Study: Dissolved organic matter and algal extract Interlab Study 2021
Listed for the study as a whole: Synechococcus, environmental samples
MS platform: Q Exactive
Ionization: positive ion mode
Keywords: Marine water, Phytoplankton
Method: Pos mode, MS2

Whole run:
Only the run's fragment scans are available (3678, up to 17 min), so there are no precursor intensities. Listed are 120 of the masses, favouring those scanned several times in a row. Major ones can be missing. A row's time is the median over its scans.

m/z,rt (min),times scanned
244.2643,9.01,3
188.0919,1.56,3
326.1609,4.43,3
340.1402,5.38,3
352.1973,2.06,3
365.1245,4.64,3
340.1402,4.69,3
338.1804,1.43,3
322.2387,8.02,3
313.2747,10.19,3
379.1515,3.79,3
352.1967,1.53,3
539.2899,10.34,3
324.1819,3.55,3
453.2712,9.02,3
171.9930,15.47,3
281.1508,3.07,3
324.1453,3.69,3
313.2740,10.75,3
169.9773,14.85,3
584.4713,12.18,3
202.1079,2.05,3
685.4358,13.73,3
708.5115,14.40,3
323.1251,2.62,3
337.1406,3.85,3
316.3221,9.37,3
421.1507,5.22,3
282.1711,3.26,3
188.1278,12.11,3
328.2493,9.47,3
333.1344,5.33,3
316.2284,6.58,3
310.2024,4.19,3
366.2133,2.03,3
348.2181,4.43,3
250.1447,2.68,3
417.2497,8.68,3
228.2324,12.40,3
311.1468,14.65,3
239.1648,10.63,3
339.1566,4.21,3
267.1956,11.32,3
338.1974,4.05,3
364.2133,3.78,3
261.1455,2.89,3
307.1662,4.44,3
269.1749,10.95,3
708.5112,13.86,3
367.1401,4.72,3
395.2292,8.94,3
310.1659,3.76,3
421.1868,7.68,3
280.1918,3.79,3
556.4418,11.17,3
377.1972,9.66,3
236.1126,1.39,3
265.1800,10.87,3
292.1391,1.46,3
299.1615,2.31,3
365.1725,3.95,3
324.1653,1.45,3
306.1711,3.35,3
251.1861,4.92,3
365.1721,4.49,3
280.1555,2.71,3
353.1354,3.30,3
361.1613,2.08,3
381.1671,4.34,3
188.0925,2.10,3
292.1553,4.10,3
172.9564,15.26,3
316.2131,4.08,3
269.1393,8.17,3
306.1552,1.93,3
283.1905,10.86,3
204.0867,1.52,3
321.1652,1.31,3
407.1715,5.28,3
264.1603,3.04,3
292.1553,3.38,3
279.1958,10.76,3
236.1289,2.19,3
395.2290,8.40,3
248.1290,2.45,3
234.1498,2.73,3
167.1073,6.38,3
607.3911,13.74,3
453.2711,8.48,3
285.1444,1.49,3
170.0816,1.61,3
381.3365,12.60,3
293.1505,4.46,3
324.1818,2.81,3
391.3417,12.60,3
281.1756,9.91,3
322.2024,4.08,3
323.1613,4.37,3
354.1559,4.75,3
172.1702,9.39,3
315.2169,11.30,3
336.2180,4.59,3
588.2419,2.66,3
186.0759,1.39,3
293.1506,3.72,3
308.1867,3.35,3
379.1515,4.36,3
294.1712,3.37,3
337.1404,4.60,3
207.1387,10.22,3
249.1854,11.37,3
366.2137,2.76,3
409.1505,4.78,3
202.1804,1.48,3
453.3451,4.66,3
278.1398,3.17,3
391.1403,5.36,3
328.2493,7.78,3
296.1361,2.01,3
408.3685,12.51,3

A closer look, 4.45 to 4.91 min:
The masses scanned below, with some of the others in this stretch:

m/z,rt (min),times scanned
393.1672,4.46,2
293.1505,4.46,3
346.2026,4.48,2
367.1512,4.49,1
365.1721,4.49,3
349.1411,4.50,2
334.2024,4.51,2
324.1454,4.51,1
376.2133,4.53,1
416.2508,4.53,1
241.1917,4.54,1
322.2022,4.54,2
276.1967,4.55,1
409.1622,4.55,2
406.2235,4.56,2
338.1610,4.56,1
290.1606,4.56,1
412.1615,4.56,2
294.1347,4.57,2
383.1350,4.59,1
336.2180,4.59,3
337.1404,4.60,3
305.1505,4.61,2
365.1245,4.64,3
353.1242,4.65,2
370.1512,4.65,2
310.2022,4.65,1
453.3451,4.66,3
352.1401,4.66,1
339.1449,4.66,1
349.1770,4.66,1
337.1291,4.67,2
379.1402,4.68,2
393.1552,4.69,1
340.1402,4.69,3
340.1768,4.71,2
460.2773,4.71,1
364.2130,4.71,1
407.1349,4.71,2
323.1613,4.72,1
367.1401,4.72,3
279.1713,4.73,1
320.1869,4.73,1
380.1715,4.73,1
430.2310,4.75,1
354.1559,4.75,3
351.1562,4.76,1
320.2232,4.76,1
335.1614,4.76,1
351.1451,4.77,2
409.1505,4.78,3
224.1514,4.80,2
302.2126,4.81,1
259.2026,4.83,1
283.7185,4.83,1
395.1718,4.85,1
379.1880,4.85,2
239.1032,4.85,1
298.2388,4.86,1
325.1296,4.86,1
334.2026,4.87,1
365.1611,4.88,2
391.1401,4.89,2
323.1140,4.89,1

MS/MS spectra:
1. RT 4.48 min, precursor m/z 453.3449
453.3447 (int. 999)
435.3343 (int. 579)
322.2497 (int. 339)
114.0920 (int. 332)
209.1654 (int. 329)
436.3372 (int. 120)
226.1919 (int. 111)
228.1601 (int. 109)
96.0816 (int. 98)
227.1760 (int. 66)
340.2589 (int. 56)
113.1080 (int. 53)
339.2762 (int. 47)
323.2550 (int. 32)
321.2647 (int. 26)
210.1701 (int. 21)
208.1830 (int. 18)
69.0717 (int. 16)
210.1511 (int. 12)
Composition C24H45N4O4+; not identified further. Confidence 0.99. Likely class: Lactams.
Peak formulas, by exact mass: 96.0816 C6H10N+; 113.1080 C6H13N2+; 114.0920 C6H12NO+; 209.1654 C12H21N2O+; 226.1919 C12H24N3O+; 227.1760 C12H23N2O2+; 228.1601 C12H22NO3+; 321.2647 C18H33N4O+; 322.2497 C18H32N3O2+; 339.2762 C18H35N4O2+; 340.2589 C18H34N3O3+; 435.3343 C24H43N4O3+ (loss of H2O); 453.3447 precursor

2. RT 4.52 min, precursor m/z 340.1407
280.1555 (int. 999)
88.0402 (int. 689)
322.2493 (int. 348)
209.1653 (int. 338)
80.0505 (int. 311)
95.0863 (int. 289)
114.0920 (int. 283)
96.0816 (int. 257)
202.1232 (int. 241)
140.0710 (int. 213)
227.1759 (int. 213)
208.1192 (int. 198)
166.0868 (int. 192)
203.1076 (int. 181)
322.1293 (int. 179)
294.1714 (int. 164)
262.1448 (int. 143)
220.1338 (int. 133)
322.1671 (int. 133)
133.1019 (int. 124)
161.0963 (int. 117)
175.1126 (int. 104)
Likely formula C16H21NO7 ([M+H]+, ion C16H22NO7+). Confidence 0.89.
Peak formulas, by exact mass: 80.0505 C5H6N+; 88.0402 C3H6NO2+; 95.0863 C7H11+; 96.0816 C6H10N+; 114.0920 C6H12NO+; 140.0710 C7H10NO2+; 161.0963 C11H13O+; 166.0868 C9H12NO2+; 175.1126 C12H15O+; 202.1232 C13H16NO+; 203.1076 C13H15O2+; 208.1192 C8H18NO5+; 220.1338 C13H18NO2+; 262.1448 C15H20NO3+ (loss of CH2O4); 322.1293 C16H20NO6+ (loss of H2O)

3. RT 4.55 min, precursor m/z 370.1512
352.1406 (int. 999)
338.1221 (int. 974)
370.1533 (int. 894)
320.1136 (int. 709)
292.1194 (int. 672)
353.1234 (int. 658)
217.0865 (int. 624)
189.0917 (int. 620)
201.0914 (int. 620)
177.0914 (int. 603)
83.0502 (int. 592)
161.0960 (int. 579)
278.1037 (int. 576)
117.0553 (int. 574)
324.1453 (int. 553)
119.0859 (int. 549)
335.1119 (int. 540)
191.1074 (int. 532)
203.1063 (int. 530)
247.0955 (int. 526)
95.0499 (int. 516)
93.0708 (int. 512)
Likely formula C17H23NO8 ([M+H]+, ion C17H24NO8+). Confidence 0.79.
Peak formulas, by exact mass: 83.0502 C5H7O+; 93.0708 C7H9+; 95.0499 C6H7O+; 117.0553 C5H9O3+; 119.0859 C9H11+; 161.0960 C11H13O+; 177.0914 C11H13O2+; 189.0917 C12H13O2+; 191.1074 C12H15O2+; 201.0914 C13H13O2+; 203.1063 C13H15O2+; 217.0865 C13H13O3+; 278.1037 C14H16NO5+ (loss of C3H8O3); 292.1194 C15H18NO5+ (loss of C2H6O3); 320.1136 C16H18NO6+; 324.1453 C16H22NO6+ (loss of CH2O2); 335.1119 C17H19O7+ (loss of H2O + NH3); 352.1406 C17H22NO7+ (loss of H2O); 353.1234 C17H21O8+ (loss of NH3); 370.1533 precursor

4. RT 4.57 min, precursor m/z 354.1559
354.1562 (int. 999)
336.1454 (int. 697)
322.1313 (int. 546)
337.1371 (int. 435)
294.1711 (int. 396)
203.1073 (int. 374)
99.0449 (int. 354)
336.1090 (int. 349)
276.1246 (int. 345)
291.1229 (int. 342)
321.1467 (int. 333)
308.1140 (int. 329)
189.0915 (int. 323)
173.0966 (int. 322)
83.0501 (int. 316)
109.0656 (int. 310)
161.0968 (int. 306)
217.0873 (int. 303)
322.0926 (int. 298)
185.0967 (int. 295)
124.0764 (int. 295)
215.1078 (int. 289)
Tentative composition C17H24NO7+. Confidence 0.78.
Peak formulas, by exact mass: 83.0501 C5H7O+; 99.0449 C5H7O2+; 109.0656 C7H9O+; 124.0764 C7H10NO+; 161.0968 C11H13O+; 173.0966 C12H13O+; 185.0967 C13H13O+; 189.0915 C12H13O2+; 203.1073 C13H15O2+; 215.1078 C14H15O2+; 217.0873 C13H13O3+; 276.1246 C15H18NO4+ (loss of C2H6O3); 291.1229 C16H19O5+ (loss of CH5NO2); 308.1140 C15H18NO6+ (loss of C2H6O); 322.1313 C16H20NO6+ (loss of CH4O); 336.1454 C17H22NO6+ (loss of H2O); 354.1562 precursor

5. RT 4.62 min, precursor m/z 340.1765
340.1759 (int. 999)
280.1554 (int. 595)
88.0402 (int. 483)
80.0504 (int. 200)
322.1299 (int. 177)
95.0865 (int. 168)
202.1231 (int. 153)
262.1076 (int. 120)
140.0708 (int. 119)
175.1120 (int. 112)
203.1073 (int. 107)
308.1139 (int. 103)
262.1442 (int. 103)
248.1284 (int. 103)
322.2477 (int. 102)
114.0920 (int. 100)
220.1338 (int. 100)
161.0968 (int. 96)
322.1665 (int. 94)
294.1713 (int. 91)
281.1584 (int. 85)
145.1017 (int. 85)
Likely formula C17H25NO6 ([M+H]+, ion C17H26NO6+). Confidence 0.85. Likely class: Carboxylic acids and derivatives.
Peak formulas, by exact mass: 80.0504 C5H6N+; 88.0402 C3H6NO2+; 95.0865 C7H11+; 114.0920 C6H12NO+; 140.0708 C7H10NO2+; 145.1017 C11H13+; 161.0968 C11H13O+; 175.1120 C12H15O+; 202.1231 C13H16NO+; 203.1073 C13H15O2+; 220.1338 C13H18NO2+; 248.1284 C14H18NO3+ (loss of C3H8O3); 262.1076 C14H16NO4+; 262.1442 C15H20NO3+ (loss of C2H6O3); 280.1554 C15H22NO4+ (loss of C2H4O2); 294.1713 C16H24NO4+ (loss of CH2O2); 322.1665 C17H24NO5+ (loss of H2O); 340.1759 precursor

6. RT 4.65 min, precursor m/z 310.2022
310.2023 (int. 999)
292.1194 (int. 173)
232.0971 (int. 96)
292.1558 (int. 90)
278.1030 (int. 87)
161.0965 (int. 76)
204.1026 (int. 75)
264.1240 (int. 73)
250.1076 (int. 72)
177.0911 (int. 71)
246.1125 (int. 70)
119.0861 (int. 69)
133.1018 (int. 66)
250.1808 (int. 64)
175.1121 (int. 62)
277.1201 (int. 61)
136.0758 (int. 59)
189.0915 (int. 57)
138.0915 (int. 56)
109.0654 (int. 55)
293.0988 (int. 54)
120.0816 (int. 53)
Likely formula C17H27NO4 ([M+H]+, ion C17H28NO4+).

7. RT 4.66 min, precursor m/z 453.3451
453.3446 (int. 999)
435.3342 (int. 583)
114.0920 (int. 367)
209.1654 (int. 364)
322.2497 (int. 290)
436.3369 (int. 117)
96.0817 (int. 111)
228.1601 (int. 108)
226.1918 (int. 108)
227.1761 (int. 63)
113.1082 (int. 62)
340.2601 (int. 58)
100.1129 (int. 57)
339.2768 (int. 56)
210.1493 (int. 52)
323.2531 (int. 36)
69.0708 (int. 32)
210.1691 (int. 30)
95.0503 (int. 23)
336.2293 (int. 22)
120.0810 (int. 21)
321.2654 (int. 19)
Composition C24H45N4O4+; not identified further. Confidence 0.99. Likely class: Lactams.
Peak formulas, by exact mass: 69.0708 C5H9+; 96.0817 C6H10N+; 100.1129 C6H14N+; 113.1082 C6H13N2+; 114.0920 C6H12NO+; 209.1654 C12H21N2O+; 210.1493 C12H20NO2+; 226.1918 C12H24N3O+; 227.1761 C12H23N2O2+; 228.1601 C12H22NO3+; 322.2497 C18H32N3O2+; 339.2768 C18H35N4O2+; 340.2601 C18H34N3O3+; 435.3342 C24H43N4O3+ (loss of H2O); 453.3446 precursor

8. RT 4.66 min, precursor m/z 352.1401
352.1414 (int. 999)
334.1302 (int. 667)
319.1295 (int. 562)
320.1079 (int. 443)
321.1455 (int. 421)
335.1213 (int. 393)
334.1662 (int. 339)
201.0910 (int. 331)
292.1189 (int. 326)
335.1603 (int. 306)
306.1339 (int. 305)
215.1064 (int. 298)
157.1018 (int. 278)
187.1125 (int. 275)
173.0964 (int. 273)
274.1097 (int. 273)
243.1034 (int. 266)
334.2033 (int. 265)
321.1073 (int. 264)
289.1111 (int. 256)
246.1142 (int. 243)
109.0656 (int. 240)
Tentative composition C17H22NO7+. Confidence 0.72.
Peak formulas, by exact mass: 109.0656 C7H9O+; 157.1018 C12H13+; 173.0964 C12H13O+; 187.1125 C13H15O+; 201.0910 C13H13O2+; 215.1064 C14H15O2+; 243.1034 C15H15O3+; 246.1142 C14H16NO3+; 274.1097 C15H16NO4+ (loss of C2H6O3); 292.1189 C15H18NO5+ (loss of C2H4O2); 306.1339 C16H20NO5+ (loss of CH2O2); 334.1302 C17H20NO6+ (loss of H2O); 352.1414 precursor

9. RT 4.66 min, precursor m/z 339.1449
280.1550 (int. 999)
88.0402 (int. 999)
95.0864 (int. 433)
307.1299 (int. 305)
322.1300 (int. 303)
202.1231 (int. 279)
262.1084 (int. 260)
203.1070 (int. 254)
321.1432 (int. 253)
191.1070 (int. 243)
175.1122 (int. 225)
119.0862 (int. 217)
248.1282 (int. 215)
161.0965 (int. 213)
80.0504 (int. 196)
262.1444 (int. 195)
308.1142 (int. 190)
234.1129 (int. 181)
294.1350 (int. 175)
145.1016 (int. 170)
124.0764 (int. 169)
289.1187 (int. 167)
Tentative composition C17H23O7+.

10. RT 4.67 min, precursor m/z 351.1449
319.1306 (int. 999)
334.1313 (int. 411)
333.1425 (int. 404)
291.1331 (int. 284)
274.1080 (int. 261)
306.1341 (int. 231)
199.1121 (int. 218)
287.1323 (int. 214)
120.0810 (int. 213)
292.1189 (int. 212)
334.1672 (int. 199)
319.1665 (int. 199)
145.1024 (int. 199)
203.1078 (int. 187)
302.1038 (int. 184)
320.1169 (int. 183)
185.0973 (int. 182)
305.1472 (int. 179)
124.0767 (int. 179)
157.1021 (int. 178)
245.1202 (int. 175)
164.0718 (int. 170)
By mass alone: 157.1021 C12H13+, 145.1024 C11H13+, 124.0767 C7H10NO+, 120.0810 C8H10N+. No confident formula. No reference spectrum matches.

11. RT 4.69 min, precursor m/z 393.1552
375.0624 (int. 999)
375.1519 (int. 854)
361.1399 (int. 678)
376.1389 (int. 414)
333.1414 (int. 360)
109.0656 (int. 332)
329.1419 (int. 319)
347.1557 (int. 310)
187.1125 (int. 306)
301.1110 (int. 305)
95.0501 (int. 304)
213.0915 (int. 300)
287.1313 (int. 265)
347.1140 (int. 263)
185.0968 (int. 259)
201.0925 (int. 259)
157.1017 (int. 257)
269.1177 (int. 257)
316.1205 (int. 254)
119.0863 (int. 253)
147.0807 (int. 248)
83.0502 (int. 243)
Mass differences fit C2H6O to 347.1140, C6H12O6 to 213.0915. By mass alone: 157.1017 C12H13+, 119.0863 C9H11+, 95.0501 C6H7O+, 83.0502 C5H7O+. No confident formula. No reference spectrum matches.

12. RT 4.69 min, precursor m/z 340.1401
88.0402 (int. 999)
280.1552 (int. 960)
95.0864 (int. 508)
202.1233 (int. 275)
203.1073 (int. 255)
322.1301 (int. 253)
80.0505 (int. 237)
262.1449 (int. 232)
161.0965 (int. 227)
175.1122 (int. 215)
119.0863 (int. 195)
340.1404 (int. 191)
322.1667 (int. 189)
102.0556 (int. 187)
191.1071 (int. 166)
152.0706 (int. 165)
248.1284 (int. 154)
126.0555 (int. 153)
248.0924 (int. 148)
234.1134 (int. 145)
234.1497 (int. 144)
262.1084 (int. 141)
Composition C16H22NO7+; not identified further. Confidence 0.99.
Peak formulas, by exact mass: 80.0505 C5H6N+; 88.0402 C3H6NO2+; 95.0864 C7H11+; 102.0556 C4H8NO2+; 119.0863 C9H11+; 126.0555 C6H8NO2+; 152.0706 C8H10NO2+; 161.0965 C11H13O+; 175.1122 C12H15O+; 191.1071 C12H15O2+; 202.1233 C13H16NO+; 203.1073 C13H15O2+; 234.1134 C13H16NO3+; 234.1497 C14H20NO2+; 248.0924 C13H14NO4+ (loss of C3H8O3); 248.1284 C14H18NO3+ (loss of C2H4O4); 262.1084 C14H16NO4+ (loss of C2H6O3); 262.1449 C15H20NO3+ (loss of CH2O4); 322.1301 C16H20NO6+ (loss of H2O); 340.1404 precursor

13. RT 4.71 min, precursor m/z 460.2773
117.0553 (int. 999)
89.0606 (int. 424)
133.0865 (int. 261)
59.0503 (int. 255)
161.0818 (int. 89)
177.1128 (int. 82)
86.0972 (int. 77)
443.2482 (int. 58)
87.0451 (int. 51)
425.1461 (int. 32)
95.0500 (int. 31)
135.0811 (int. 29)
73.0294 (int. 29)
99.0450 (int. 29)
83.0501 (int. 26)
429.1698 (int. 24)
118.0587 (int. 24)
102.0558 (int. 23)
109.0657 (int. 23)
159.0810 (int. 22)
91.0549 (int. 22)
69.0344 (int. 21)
Tentatively COC(=O)COCCOCCOCCOCCOCCOCCOCCOCCO (C19H38O11, [M+NH4]+). Confidence 0.53. Likely class: Carboxylic acids and derivatives.
Peak formulas, by exact mass: 59.0503 C3H7O+; 87.0451 C4H7O2+; 89.0606 C4H9O2+; 117.0553 C5H9O3+; 161.0818 C7H13O4+; 177.1128 C8H17O4+; 443.2482 C19H39O11+ (loss of NH3)
Structure candidates for C19H38O11 [M+NH4]+, most likely first: 0.53 COC(=O)COCCOCCOCCOCCOCCOCCOCCOCCO; 0.15 O=C(O)CCOCCOCCOCCOCCOCCOCCOCCOCCO; 0.32 not listed

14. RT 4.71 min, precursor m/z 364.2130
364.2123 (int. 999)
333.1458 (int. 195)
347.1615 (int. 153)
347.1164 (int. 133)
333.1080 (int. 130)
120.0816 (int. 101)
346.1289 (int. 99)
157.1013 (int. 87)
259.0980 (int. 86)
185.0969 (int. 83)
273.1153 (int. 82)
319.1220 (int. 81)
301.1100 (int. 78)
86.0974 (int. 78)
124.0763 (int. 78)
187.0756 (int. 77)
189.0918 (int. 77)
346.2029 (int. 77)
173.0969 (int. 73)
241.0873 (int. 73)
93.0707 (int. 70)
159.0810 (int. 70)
Tentative composition C20H30NO5+. Confidence 0.59.
Peak formulas, by exact mass: 86.0974 C5H12N+; 93.0707 C7H9+; 120.0816 C8H10N+; 124.0763 C7H10NO+; 157.1013 C12H13+; 159.0810 C11H11O+; 173.0969 C12H13O+; 185.0969 C13H13O+; 187.0756 C12H11O2+; 189.0918 C12H13O2+; 346.2029 C20H28NO4+ (loss of H2O); 364.2123 precursor

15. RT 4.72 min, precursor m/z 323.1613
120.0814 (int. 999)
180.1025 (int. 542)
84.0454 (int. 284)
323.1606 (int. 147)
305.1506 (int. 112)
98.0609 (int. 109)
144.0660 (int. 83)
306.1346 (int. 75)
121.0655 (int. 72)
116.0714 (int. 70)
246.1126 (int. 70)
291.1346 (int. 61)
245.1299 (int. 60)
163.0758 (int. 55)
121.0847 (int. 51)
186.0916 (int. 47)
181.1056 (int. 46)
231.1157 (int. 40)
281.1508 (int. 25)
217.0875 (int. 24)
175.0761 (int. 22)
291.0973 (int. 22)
Likely formula C16H22N2O5 ([M+H]+, ion C16H23N2O5+). Confidence 0.97. Likely class: Carboxylic acids and derivatives.
Peak formulas, by exact mass: 84.0454 C4H6NO+; 98.0609 C5H8NO+; 116.0714 C5H10NO2+; 120.0814 C8H10N+; 121.0655 C8H9O+; 144.0660 C6H10NO3+; 163.0758 C10H11O2+; 180.1025 C10H14NO2+; 186.0916 C12H12NO+; 245.1299 C14H17N2O2+ (loss of C2H6O3); 246.1126 C14H16NO3+ (loss of C2H7NO2); 291.1346 C15H19N2O4+ (loss of CH4O); 305.1506 C16H21N2O4+ (loss of H2O); 306.1346 C16H20NO5+ (loss of NH3); 323.1606 precursor
Structure candidates for C16H22N2O5 [M+H]+, most likely first: 0.19 COC(=O)C(N)CCC(=O)NC(Cc1ccccc1)C(=O)OC (in silico); 0.81 not listed

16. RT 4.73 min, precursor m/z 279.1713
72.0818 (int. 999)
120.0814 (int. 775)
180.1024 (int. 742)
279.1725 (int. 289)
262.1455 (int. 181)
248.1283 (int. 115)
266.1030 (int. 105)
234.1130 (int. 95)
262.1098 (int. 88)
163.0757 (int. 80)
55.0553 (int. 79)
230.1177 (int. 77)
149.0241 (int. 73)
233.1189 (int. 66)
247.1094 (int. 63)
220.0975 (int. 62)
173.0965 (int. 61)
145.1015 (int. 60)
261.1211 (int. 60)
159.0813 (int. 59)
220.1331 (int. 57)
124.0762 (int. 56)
Tentatively COC(=O)C(Cc1ccccc1)NC(=O)C(N)C(C)C or a related isomer (C15H22N2O3, [M+H]+). Confidence 0.54. Likely class: Carboxylic acids and derivatives.
Peak formulas, by exact mass: 55.0553 C4H7+; 72.0818 C4H10N+; 120.0814 C8H10N+; 124.0762 C7H10NO+; 145.1015 C11H13+; 149.0241 C8H5O3+; 159.0813 C11H11O+; 163.0757 C10H11O2+; 173.0965 C12H13O+; 180.1024 C10H14NO2+ (loss of C5H9NO); 220.0975 C12H14NO3+ (loss of C3H9N); 220.1331 C13H18NO2+ (loss of C2H5NO); 230.1177 C14H16NO2+; 233.1189 C14H17O3+ (loss of CH6N2); 234.1130 C13H16NO3+ (loss of C2H7N); 248.1283 C14H18NO3+ (loss of CH5N); 262.1455 C15H20NO3+ (loss of NH3); 279.1725 precursor

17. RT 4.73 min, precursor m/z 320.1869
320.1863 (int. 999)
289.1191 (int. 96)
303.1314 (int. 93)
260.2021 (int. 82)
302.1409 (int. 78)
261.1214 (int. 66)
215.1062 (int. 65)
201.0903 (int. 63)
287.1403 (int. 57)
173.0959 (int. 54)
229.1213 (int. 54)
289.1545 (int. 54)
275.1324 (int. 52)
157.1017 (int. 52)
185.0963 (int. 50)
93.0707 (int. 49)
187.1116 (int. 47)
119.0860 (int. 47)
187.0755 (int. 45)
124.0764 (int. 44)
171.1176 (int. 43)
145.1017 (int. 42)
Tentative composition C18H26NO4+. Confidence 0.62.
Peak formulas, by exact mass: 93.0707 C7H9+; 119.0860 C9H11+; 124.0764 C7H10NO+; 145.1017 C11H13+; 157.1017 C12H13+; 171.1176 C13H15+; 173.0959 C12H13O+; 185.0963 C13H13O+; 187.0755 C12H11O2+; 187.1116 C13H15O+; 215.1062 C14H15O2+; 320.1863 precursor

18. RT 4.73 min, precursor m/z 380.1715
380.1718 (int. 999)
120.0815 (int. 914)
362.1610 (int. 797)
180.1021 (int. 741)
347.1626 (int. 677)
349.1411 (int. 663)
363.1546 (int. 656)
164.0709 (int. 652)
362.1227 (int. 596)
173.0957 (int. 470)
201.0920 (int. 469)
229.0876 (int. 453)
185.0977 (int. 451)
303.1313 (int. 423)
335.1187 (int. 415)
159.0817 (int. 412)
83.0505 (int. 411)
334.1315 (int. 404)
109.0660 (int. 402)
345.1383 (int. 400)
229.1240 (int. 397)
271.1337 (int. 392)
Tentative composition C19H26NO7+. Confidence 0.85.
Peak formulas, by exact mass: 83.0505 C5H7O+; 109.0660 C7H9O+; 120.0815 C8H10N+; 159.0817 C11H11O+; 164.0709 C9H10NO2+; 173.0957 C12H13O+; 180.1021 C10H14NO2+; 185.0977 C13H13O+; 201.0920 C13H13O2+; 229.0876 C14H13O3+; 229.1240 C15H17O2+; 271.1337 C17H19O3+; 303.1313 C13H21NO7+•; 334.1315 C17H20NO6+ (loss of C2H6O); 362.1610 C19H24NO6+ (loss of H2O); 380.1718 precursor

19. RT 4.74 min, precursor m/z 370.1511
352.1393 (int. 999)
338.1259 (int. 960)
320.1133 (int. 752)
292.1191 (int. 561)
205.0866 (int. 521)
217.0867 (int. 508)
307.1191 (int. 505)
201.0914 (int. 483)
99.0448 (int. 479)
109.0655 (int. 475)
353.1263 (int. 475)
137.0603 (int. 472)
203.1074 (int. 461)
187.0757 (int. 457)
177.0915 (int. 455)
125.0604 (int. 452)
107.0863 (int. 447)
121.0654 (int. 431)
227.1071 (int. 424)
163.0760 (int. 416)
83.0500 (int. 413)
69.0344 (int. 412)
Tentative composition C17H24NO8+. Confidence 0.67.
Peak formulas, by exact mass: 69.0344 C4H5O+; 83.0500 C5H7O+; 99.0448 C5H7O2+; 107.0863 C8H11+; 109.0655 C7H9O+; 121.0654 C8H9O+; 125.0604 C7H9O2+; 137.0603 C8H9O2+; 163.0760 C10H11O2+; 177.0915 C11H13O2+; 187.0757 C12H11O2+; 201.0914 C13H13O2+; 203.1074 C13H15O2+; 205.0866 C12H13O3+; 217.0867 C13H13O3+; 227.1071 C15H15O2+; 292.1191 C15H18NO5+ (loss of C2H6O3); 307.1191 C16H19O6+ (loss of CH5NO2); 320.1133 C16H18NO6+; 338.1259 C16H20NO7+ (loss of CH4O); 352.1393 C17H22NO7+ (loss of H2O); 353.1263 C17H21O8+ (loss of NH3)

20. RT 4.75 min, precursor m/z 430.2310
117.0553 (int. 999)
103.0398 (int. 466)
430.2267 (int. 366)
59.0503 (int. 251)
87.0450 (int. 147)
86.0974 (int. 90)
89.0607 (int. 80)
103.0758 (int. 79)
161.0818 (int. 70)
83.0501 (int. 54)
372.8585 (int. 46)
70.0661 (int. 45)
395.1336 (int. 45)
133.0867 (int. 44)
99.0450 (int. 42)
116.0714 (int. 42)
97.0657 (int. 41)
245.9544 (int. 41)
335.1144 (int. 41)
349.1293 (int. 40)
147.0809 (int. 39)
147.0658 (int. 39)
Tentatively COC(=O)COCCOCCOCCOCCOCCOCCOCC(=O)O (C17H32O11, [M+NH4]+). Confidence 0.52.
Peak formulas, by exact mass: 59.0503 C3H7O+; 83.0501 C5H7O+; 87.0450 C4H7O2+; 89.0607 C4H9O2+; 97.0657 C6H9O+; 99.0450 C5H7O2+; 103.0398 C4H7O3+; 103.0758 C5H11O2+; 117.0553 C5H9O3+; 161.0818 C7H13O4+; 430.2267 precursor
Structure candidates for C17H32O11 [M+NH4]+, most likely first: 0.52 COC(=O)COCCOCCOCCOCCOCCOCCOCC(=O)O; 0.48 not listed

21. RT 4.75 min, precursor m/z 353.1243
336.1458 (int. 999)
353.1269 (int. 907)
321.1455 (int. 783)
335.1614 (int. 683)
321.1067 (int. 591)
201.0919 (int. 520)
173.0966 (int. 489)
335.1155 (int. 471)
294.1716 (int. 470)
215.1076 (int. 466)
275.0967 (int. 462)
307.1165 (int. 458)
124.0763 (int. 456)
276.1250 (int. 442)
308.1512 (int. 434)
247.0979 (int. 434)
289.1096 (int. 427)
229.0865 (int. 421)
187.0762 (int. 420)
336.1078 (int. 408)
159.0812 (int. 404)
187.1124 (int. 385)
Elutes with scan 3, and the two masses fit one molecule, C17H23NO8, as [M+H]+ there and [M+H-NH3]+ here. The ion is then C17H21O8+.
Peak formulas, by exact mass: 159.0812 C11H11O+; 173.0966 C12H13O+; 187.0762 C12H11O2+; 187.1124 C13H15O+; 201.0919 C13H13O2+; 215.1076 C14H15O2+; 229.0865 C14H13O3+; 247.0979 C14H15O4+; 289.1096 C16H17O5+ (loss of CH2O2 + H2O); 335.1155 C17H19O7+ (loss of H2O); 353.1269 precursor

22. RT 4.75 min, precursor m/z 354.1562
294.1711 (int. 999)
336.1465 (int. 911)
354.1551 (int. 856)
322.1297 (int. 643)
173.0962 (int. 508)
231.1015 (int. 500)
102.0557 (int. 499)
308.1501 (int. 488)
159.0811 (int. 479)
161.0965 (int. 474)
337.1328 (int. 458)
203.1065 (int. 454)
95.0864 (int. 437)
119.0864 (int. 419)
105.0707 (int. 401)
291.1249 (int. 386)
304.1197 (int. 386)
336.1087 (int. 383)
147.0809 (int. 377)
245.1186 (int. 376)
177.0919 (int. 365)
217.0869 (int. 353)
Composition C17H24NO7+; not identified further. Confidence 0.97.
Peak formulas, by exact mass: 95.0864 C7H11+; 102.0557 C4H8NO2+; 105.0707 C8H9+; 119.0864 C9H11+; 147.0809 C10H11O+; 159.0811 C11H11O+; 161.0965 C11H13O+; 173.0962 C12H13O+; 177.0919 C11H13O2+; 203.1065 C13H15O2+; 217.0869 C13H13O3+; 231.1015 C14H15O3+; 245.1186 C15H17O3+; 291.1249 C16H19O5+ (loss of CH5NO2); 304.1197 C16H18NO5+; 308.1501 C16H22NO5+ (loss of CH2O2); 322.1297 C16H20NO6+ (loss of CH4O); 336.1465 C17H22NO6+ (loss of H2O); 354.1551 precursor

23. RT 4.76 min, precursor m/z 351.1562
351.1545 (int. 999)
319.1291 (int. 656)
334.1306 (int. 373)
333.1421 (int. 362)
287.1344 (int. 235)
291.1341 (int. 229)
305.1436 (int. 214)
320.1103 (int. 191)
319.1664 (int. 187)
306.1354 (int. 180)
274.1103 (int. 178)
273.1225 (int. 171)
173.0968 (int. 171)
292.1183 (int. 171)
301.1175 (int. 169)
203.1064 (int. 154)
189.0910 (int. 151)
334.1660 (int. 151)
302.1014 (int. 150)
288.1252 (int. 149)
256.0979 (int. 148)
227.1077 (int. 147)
Composition C17H23N2O6+; not identified further. A better scan would help confirm this. Confidence 0.93.
Peak formulas, by exact mass: 173.0968 C12H13O+; 189.0910 C12H13O2+; 203.1064 C13H15O2+; 227.1077 C15H15O2+; 256.0979 C15H14NO3+; 273.1225 C12H19NO6+•; 274.1103 C15H16NO4+ (loss of C2H7NO2); 288.1252 C16H18NO4+ (loss of CH5NO2); 291.1341 C15H19N2O4+ (loss of C2H4O2); 292.1183 C15H18NO5+ (loss of C2H5NO); 301.1175 C16H17N2O4+; 306.1354 C16H20NO5+ (loss of CH3NO); 319.1291 C16H19N2O5+ (loss of CH4O); 334.1306 C17H20NO6+ (loss of NH3); 351.1545 precursor

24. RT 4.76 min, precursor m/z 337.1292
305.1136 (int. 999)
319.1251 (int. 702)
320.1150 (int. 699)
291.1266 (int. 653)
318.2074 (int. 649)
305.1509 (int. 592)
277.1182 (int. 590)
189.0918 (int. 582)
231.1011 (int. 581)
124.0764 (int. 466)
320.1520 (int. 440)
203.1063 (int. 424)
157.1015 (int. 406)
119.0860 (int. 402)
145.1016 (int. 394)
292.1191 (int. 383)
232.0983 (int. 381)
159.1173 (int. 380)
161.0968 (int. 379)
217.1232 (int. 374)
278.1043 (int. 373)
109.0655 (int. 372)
Tentative composition C17H21O7+.

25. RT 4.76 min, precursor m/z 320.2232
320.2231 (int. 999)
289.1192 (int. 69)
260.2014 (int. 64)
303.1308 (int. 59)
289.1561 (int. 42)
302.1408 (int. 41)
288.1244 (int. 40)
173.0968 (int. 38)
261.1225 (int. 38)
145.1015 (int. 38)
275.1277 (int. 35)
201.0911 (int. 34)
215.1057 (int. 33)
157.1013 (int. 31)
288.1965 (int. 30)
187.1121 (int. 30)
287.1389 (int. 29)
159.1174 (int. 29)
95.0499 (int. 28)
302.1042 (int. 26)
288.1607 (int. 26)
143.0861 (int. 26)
Tentative composition C19H30NO3+.

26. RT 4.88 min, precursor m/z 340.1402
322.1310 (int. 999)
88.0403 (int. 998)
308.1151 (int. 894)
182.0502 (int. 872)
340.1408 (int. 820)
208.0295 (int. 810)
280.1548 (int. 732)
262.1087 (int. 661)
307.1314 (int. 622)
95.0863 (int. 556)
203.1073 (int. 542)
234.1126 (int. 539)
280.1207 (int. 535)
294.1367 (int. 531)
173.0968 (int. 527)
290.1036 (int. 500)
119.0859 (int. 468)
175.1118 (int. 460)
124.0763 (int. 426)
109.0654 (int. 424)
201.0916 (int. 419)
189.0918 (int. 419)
Likely formula C16H21NO7 ([M+H]+, ion C16H22NO7+). Confidence 0.91.
Peak formulas, by exact mass: 88.0403 C3H6NO2+; 95.0863 C7H11+; 109.0654 C7H9O+; 119.0859 C9H11+; 124.0763 C7H10NO+; 173.0968 C12H13O+; 175.1118 C12H15O+; 189.0918 C12H13O2+; 201.0916 C13H13O2+; 203.1073 C13H15O2+; 234.1126 C13H16NO3+; 262.1087 C14H16NO4+ (loss of C2H6O3); 280.1207 C14H18NO5+ (loss of C2H4O2); 290.1036 C15H16NO5+; 294.1367 C15H20NO5+ (loss of CH2O2); 308.1151 C15H18NO6+ (loss of CH4O); 322.1310 C16H20NO6+ (loss of H2O); 340.1408 precursor

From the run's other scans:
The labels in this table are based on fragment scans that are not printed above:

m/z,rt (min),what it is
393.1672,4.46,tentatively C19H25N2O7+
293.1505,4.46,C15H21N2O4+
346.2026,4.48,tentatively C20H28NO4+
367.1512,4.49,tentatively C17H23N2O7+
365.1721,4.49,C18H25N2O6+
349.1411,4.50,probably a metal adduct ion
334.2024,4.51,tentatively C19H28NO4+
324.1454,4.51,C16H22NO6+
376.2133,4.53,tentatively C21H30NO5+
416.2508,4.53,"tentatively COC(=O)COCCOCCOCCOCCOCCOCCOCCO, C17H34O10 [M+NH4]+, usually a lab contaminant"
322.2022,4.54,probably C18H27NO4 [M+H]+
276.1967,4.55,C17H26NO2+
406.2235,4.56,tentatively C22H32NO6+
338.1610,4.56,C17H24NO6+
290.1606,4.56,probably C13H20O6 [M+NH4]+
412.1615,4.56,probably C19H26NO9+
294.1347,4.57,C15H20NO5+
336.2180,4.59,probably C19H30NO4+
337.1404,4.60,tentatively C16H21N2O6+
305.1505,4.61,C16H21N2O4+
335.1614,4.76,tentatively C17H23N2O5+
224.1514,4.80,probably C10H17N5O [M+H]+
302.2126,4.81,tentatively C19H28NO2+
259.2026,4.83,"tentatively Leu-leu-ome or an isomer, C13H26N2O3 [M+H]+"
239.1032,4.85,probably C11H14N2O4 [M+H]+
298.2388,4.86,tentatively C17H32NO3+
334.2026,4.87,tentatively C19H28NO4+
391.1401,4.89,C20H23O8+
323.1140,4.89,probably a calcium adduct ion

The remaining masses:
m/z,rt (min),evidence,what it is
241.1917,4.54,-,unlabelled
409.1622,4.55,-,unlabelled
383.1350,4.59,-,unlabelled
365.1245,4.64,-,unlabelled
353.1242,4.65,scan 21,probably C17H20O8 [M+H]+
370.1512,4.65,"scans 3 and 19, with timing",probably [M+NH4]+ of the molecule that gives 353.1242 (C17H20O8)
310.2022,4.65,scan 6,probably C17H27NO4 [M+H]+
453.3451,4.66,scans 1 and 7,C24H45N4O4+
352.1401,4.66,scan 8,tentatively C17H22NO7+
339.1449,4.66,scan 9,tentatively C17H23O7+
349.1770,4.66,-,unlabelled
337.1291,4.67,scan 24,tentatively C17H21O7+
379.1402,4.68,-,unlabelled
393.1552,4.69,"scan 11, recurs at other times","unlabelled (perhaps background, or a peak's tail)"
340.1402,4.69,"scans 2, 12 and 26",probably C16H21NO7 [M+H]+
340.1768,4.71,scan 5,probably C17H25NO6 [M+H]+
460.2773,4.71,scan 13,"tentatively COC(=O)COCCOCCOCCOCCOCCOCCOCCOCCO, C19H38O11 [M+NH4]+, usually a lab contaminant"
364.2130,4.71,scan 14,tentatively C20H30NO5+
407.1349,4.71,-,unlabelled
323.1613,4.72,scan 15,probably C16H22N2O5 [M+H]+
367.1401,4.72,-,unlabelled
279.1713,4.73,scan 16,"tentatively COC(=O)C(Cc1ccccc1)NC(=O)C(N)C(C)C or an isomer, C15H22N2O3 [M+H]+"
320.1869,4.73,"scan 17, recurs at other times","tentatively C18H26NO4+ (perhaps background, or a peak's tail)"
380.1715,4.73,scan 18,tentatively C19H26NO7+
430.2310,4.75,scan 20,"tentatively COC(=O)COCCOCCOCCOCCOCCOCCOCC(=O)O, C17H32O11 [M+NH4]+, usually a lab contaminant"
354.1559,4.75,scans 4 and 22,tentatively C17H24NO7+
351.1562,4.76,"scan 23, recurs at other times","probably C17H23N2O6+ (perhaps background, or a peak's tail)"
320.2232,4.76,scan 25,tentatively C19H30NO3+
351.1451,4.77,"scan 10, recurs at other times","unlabelled (perhaps background, or a peak's tail)"
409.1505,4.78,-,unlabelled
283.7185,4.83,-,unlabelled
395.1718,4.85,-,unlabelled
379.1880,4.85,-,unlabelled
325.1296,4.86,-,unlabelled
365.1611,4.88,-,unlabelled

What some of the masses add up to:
- At 4.65 min, 2 masses probably come from one molecule, C17H20O8: 353.1242 [M+H]+ and 370.1512 [M+NH4]+.